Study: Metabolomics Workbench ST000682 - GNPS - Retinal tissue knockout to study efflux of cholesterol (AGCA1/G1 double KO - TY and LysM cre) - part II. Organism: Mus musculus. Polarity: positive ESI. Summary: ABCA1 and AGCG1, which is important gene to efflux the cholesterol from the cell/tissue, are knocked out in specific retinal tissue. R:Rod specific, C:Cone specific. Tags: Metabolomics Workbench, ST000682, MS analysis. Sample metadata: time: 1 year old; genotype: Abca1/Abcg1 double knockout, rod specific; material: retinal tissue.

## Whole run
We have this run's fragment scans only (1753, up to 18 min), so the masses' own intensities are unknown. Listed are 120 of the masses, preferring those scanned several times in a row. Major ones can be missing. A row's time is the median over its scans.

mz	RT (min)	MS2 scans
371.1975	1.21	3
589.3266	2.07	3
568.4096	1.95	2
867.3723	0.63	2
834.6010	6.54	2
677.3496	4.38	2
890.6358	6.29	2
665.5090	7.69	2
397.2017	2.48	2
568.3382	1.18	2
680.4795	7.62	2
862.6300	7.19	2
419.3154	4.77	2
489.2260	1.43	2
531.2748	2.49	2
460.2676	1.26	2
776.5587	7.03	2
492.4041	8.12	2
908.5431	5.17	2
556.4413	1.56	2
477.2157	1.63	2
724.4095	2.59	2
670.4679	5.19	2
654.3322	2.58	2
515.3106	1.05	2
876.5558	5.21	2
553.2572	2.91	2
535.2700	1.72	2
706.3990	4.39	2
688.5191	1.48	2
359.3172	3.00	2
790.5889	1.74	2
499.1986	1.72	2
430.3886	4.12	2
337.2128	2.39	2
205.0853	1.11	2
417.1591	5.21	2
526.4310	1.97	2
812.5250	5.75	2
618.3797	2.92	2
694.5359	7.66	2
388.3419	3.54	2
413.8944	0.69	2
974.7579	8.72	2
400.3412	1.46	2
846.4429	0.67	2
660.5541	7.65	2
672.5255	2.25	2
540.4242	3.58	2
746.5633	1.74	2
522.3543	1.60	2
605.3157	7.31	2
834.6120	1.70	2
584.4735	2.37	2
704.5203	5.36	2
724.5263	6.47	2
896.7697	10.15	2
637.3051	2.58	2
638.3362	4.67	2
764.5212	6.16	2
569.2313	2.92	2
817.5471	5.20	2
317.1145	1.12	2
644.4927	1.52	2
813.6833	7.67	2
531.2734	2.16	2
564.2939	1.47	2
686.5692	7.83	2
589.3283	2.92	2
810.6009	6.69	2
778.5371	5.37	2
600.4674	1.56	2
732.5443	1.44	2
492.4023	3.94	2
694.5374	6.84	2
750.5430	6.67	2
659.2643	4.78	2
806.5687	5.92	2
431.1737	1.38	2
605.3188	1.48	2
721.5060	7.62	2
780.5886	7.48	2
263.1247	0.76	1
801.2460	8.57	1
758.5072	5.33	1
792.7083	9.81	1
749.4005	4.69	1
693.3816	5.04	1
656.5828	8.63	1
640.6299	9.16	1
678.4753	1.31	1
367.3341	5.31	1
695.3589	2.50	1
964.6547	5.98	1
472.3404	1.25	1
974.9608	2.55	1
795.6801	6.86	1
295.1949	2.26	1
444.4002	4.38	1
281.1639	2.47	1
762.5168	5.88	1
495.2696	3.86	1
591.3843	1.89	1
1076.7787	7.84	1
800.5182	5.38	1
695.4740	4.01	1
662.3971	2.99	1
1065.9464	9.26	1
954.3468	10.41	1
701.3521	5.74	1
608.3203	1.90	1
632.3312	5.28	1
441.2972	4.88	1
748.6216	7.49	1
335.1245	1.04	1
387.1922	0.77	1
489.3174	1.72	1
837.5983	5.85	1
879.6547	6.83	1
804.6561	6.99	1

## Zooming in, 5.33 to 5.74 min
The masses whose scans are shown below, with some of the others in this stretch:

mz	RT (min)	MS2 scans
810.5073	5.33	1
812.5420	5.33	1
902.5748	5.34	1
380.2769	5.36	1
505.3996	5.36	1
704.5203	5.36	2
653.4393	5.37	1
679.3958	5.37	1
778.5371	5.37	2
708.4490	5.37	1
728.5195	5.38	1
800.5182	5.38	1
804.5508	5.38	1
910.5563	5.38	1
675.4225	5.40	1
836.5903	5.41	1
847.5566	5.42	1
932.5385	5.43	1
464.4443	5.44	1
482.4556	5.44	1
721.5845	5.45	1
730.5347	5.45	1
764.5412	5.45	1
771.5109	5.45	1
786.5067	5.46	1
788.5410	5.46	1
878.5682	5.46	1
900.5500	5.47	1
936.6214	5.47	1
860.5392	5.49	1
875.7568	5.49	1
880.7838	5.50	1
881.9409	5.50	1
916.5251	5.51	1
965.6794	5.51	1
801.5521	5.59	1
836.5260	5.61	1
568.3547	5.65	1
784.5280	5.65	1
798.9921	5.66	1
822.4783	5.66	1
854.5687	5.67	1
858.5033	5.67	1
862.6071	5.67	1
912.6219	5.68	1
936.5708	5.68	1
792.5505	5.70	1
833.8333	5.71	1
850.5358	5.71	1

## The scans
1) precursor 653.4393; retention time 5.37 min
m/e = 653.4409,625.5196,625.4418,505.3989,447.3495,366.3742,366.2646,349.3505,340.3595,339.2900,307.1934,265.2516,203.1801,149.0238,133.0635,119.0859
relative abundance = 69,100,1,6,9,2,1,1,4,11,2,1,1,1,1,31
Tentative composition C40H61O7+. Another ion of the same compound would help confirm this.

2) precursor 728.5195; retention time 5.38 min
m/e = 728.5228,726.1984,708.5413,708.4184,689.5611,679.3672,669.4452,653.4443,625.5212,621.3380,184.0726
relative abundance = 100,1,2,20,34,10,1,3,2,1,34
phosphatidylcholine; PC 32:3; C40H74NO8P; [M+H]+. Sum composition; the individual chains are not resolved.
Assigned peaks: 728.5228: precursor; 184.0726: C5H15NO4P+

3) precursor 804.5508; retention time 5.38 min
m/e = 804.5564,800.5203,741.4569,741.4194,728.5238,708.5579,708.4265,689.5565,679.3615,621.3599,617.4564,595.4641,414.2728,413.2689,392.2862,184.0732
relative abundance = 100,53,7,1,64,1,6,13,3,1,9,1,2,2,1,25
[M+H]+ of PC 38:7, C46H78NO8P. Confidence 0.91.
Assigned peaks: 804.5564: precursor; 728.5238: C40H75NO8P+ (C6H4 lost); 184.0732: C5H15NO4P+

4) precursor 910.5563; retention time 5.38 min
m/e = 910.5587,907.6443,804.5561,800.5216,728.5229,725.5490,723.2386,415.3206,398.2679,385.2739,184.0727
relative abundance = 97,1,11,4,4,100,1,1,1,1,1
[M+H]+ of PS 46:11, C52H80NO10P (rule-based lipid annotation).

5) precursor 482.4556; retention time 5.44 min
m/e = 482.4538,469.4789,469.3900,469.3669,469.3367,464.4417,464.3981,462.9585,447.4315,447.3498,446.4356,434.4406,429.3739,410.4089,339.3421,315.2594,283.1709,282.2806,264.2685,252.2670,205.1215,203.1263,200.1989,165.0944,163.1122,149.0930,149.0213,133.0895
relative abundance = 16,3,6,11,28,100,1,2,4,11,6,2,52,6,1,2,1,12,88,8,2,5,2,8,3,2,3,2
Cer 18:1;O2/12:0, C30H59NO3, [M+H]+; ceramide by its class-specific fragments.
Assigned peaks: 482.4538: precursor; 446.4356: C30H56NO+ (2 H2O lost); 282.2806: C18H36NO+; 264.2685: C18H34N+; 252.2670: C17H34N+

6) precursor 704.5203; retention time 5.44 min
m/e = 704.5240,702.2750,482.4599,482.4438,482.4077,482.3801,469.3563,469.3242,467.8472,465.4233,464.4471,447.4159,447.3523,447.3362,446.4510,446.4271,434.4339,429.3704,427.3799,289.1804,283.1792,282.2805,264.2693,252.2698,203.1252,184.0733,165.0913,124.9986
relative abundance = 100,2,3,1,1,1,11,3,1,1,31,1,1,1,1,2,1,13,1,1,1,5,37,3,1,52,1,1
Lipid: PC 30:1 (C38H74NO8P, [M+H]+). Sum composition; the individual chains are not resolved.
Assigned peaks: 704.5240: precursor; 464.4471: C30H58NO2+; 282.2805: C18H36NO+; 264.2693: C18H34N+; 252.2698: C17H34N+; 184.0733: C5H15NO4P+

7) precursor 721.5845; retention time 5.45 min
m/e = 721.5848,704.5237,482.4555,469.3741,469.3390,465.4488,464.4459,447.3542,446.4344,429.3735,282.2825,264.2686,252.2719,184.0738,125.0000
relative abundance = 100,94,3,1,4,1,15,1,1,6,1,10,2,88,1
Tentative composition C39H82N2O7P+. Confidence 0.68.
Assigned peaks: 721.5848: precursor; 469.3390: C22H50N2O6P+; 464.4459: C30H58NO2+; 264.2686: C18H34N+; 184.0738: C5H15NO4P+

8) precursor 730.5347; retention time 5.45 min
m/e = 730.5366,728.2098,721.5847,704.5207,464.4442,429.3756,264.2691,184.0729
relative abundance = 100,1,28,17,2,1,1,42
phosphatidylcholine; PC 32:2; C40H76NO8P; [M+H]+. Only the total of carbons and double bonds is known.
Assigned peaks: 730.5366: precursor; 704.5207: C38H75NO8P+ (C2H2 lost); 464.4442: C30H58NO2+; 184.0729: C5H15NO4P+

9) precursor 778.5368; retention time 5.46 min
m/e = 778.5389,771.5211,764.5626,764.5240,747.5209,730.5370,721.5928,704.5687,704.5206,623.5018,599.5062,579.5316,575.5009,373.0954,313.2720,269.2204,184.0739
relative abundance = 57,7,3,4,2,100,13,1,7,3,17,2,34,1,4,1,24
Tentative composition C44H77NO8P+.

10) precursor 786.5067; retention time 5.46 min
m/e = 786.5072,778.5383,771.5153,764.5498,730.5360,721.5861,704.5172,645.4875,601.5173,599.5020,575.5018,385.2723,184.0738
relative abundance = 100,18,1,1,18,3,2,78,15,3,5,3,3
Level 3: PE 40:9 | C45H72NO8P | [M+H]+.
Assigned peaks: 786.5072: precursor; 645.4875: C43H65O4+ (C2H8NO4P lost); 601.5173: C39H69O4+ (C6H4NO4P lost); 575.5018: C37H67O4+

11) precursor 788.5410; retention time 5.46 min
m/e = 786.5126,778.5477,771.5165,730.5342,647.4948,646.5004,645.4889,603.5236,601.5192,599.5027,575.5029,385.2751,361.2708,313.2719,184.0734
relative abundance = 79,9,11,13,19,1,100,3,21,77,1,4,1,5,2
Composition C42H79NO10P+; not identified further. Confidence 0.97. Class: Glycerophospholipids.
Assigned peaks: 771.5165: C42H76O10P+ (NH3 lost); 730.5342: C40H77NO8P+ (C2H2O2 lost); 601.5192: C39H69O4+ (C3H10NO6P lost); 599.5027: C39H67O4+; 313.2719: C19H37O3+

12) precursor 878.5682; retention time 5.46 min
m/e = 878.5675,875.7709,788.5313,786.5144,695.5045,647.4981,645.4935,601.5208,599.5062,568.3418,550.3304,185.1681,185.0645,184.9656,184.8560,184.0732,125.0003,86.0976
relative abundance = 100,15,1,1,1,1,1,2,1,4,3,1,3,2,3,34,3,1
[M+H]+ of PC 44:12, C52H80NO8P (rule-based lipid annotation).
Assigned peaks: 878.5675: precursor; 601.5208: C39H69O4+; 550.3304: C30H49NO6P+; 184.0732: C5H15NO4P+; 125.0003: C2H6O4P+

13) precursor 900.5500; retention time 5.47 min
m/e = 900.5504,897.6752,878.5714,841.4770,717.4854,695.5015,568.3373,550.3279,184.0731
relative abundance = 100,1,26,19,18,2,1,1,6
Elutes with scan 12, and together they fit one molecule, C52H80NO8P, as [M+H]+ there and [M+Na]+ here. So this ion is probably C52H80NNaO8P+.
Assigned peaks: 900.5504: precursor; 841.4770: C49H71NaO8P+ (C3H9N lost)

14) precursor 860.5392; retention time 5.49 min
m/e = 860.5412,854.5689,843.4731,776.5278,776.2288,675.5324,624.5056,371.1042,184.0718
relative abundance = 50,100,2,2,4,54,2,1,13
phosphatidylserine; PS 42:8; C48H78NO10P; [M+H]+.

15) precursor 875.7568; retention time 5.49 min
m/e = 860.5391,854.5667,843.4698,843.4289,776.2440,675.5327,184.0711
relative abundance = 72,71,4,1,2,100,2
Tentatively the lipid PC O-42:1 (C50H100NO7P, [M+NH4]+). Some main peaks are unassigned, so the spectrum may be mixed.

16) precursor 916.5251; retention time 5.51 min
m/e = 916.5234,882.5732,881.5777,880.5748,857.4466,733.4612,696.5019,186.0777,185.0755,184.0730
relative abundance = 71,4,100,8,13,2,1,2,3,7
Comes out with scan 12, and the two masses fit one molecule, C52H80NO8P, as [M+H]+ there and [M+K]+ here. The ion is then C52H80KNO8P+.

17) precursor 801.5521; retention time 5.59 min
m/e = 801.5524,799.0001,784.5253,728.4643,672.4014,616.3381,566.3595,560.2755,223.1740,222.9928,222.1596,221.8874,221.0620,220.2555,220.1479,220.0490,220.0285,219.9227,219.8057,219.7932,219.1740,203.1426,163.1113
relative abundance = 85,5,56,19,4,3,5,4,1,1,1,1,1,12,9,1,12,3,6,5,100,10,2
[M+NH4]+ of C48H69N3O6; best candidate, uncertain: Irganox 3114, CC(C)(C)c1cc(Cn2c(=O)n(Cc3cc(C(C)(C)C)c(O)c(C(C)(C)C)c3)c(=O)n(Cc3cc(C(C)(C)C)c(O)c(C(C)(C)C)c3)c2=O)cc(C(C)(C)C)c1O. Confidence 0.66. Class: Benzene and substituted derivatives.
Assigned peaks: 801.5524: precursor; 784.5253: C48H70N3O6+ (NH3 lost); 728.4643: C44H62N3O6+ (C4H11N lost); 672.4014: C40H54N3O6+ (C8H19N lost); 219.1740: C15H23O+; 203.1426: C14H19O+
Chance of each structure for C48H69N3O6 [M+NH4]+: Irganox 3114, CC(C)(C)c1cc(Cn2c(=O)n(Cc3cc(C(C)(C)C)c(O)c(C(C)(C)C)c3)c(=O)n(Cc3cc(C(C)(C)C)c(O)c(C(C)(C)C)c3)c2=O)cc(C(C)(C)C)c1O: 0.66; other: 0.34

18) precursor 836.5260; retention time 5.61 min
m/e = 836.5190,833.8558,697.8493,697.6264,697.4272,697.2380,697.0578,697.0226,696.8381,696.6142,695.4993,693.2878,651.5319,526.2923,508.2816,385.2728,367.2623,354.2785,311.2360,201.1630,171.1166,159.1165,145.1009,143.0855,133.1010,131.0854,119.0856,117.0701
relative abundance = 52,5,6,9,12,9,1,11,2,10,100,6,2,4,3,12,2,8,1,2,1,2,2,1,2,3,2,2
phosphatidylethanolamine; PE 44:12; C49H74NO8P; [M+H]+.

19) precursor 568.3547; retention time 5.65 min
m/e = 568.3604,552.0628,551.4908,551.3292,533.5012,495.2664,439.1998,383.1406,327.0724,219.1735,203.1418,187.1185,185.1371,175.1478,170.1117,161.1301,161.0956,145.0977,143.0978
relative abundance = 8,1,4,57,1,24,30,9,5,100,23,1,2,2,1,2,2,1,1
Ion C34H51NO4P+, likely [M+NH4]+ of C34H47O4P; structure open. This scan alone may not settle the call. Confidence 0.83.
Assigned peaks: 568.3604: precursor; 551.3292: C34H48O4P+ (NH3 lost); 495.2664: C30H40O4P+ (C4H11N lost); 383.1406: C22H24O4P+ (C12H27N lost); 219.1735: C15H23O+; 203.1418: C14H19O+
Chance of each structure for C34H47O4P [M+NH4]+: bis(2,4-ditert-butylphenyl) phenyl phosphate, CC(C)(C)c1ccc(OP(=O)(Oc2ccccc2)Oc2ccc(C(C)(C)C)cc2C(C)(C)C)c(C(C)(C)C)c1: 0.18; CC(C)(C)c1ccc(OP(=O)(Oc2ccc(C(C)(C)C)cc2)Oc2ccc(C(C)(C)C)cc2C(C)(C)C)cc1 (in silico): 0.10; other: 0.72

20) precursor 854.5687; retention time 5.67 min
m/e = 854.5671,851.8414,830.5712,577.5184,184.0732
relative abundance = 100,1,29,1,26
Tentative composition C50H81NO8P+.

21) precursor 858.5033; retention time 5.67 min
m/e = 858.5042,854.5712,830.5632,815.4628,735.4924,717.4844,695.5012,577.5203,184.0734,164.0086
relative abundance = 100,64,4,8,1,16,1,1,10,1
Tentative composition C49H74NNaO8P+.

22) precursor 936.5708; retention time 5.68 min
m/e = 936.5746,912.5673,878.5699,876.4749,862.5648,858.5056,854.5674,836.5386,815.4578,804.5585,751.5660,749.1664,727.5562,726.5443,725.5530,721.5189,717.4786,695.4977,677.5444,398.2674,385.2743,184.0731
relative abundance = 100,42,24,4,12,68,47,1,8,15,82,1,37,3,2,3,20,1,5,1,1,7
Probably PS 48:12, C54H82NO10P, as [M+H]+. This scan alone may not settle the call. Confidence 0.75.
Assigned peaks: 936.5746: precursor; 878.5699: C52H81NO8P+ (C2H2O2 lost); 858.5056: C51H73NO8P+; 854.5674: C50H81NO8P+ (C4H2O2 lost); 184.0731: C5H15NO4P+

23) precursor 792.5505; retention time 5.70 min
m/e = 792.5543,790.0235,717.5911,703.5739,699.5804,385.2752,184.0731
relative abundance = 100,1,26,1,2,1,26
Tentative composition C45H79NO8P+. Confidence 0.60.
Assigned peaks: 792.5543: precursor; 184.0731: C5H15NO4P+

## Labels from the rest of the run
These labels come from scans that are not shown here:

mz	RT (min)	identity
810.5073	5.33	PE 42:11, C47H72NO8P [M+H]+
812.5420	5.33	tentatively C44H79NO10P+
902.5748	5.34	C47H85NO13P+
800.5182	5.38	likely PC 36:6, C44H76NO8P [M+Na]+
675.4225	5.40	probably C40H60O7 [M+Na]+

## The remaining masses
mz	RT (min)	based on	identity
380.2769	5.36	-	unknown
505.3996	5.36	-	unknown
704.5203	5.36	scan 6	PC 30:1, C38H74NO8P [M+H]+
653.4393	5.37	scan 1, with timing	probably [M+H]+ of the molecule that gives 675.4225 (C40H60O7)
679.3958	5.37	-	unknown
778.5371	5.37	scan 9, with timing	probably [M+H]+ of the molecule that gives 800.5182 (likely PC 36:6)
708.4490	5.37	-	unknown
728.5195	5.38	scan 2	PC 32:3, C40H74NO8P [M+H]+
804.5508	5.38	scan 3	PC 38:7, C46H78NO8P [M+H]+
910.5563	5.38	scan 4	PS 46:11, C52H80NO10P [M+H]+
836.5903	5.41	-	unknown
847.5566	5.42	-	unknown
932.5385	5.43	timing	probably [M+Na]+ of the molecule that gives 910.5563 (PS 46:11)
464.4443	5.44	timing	probably [M+H-H2O]+ of the molecule that gives 482.4556 (Cer 18:1;O2/12:0)
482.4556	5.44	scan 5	Cer 18:1;O2/12:0, C30H59NO3 [M+H]+
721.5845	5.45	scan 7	tentatively C39H82N2O7P+
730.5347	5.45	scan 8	PC 32:2, C40H76NO8P [M+H]+
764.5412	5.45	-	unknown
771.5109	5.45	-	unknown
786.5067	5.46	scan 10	PE 40:9, C45H72NO8P [M+H]+
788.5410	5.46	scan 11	C42H79NO10P+
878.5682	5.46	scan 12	PC 44:12, C52H80NO8P [M+H]+
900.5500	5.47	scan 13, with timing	probably [M+Na]+ of the molecule that gives 878.5682 (PC 44:12)
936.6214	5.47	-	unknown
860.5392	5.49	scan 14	PS 42:8, C48H78NO10P [M+H]+
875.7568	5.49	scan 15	tentatively PC O-42:1, C50H100NO7P [M+NH4]+ (the spectrum may be mixed)
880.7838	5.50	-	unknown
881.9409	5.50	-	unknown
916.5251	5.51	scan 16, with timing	probably [M+K]+ of the molecule that gives 878.5682 (PC 44:12)
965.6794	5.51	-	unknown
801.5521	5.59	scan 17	tentatively Irganox 3114, C48H69N3O6 [M+NH4]+, usually a lab contaminant
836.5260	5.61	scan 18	PE 44:12, C49H74NO8P [M+H]+
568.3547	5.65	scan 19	probably C34H47O4P [M+NH4]+
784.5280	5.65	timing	probably [M+H]+ of the molecule that gives 801.5521 (tentatively Irganox 3114), usually a lab contaminant
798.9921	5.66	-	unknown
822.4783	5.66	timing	probably [M+K]+ of the molecule that gives 801.5521 (tentatively Irganox 3114), usually a lab contaminant
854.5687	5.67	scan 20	tentatively C50H81NO8P+
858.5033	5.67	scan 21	tentatively C49H74NNaO8P+
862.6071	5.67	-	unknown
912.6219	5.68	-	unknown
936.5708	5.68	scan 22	likely PS 48:12, C54H82NO10P [M+H]+
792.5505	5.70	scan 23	tentatively C45H79NO8P+
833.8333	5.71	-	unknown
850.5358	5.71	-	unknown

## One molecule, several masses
- At 5.38 min, 2 masses probably come from one molecule, likely PC 36:6 (C44H76NO8P): 800.5182 [M+Na]+ and 778.5371 [M+H]+.
- At 5.38 min, 2 masses probably come from one molecule, PS 46:11 (C52H80NO10P): 910.5563 [M+H]+ and 932.5385 [M+Na]+.
- At 5.40 min, 2 masses probably come from one molecule, C40H60O7: 675.4225 [M+Na]+ and 653.4393 [M+H]+.
- At 5.44 min, 2 masses probably come from one molecule, Cer 18:1;O2/12:0 (C30H59NO3): 482.4556 [M+H]+ and 464.4443 [M+H-H2O]+.
- At 5.46 min, 3 masses probably come from one molecule, PC 44:12 (C52H80NO8P): 878.5682 [M+H]+, 900.5500 [M+Na]+ and 916.5251 [M+K]+.
- At 5.59 min, 3 masses probably come from one molecule, tentatively Irganox 3114 (C48H69N3O6), usually a lab contaminant: 801.5521 [M+NH4]+, 784.5280 [M+H]+ and 822.4783 [M+K]+.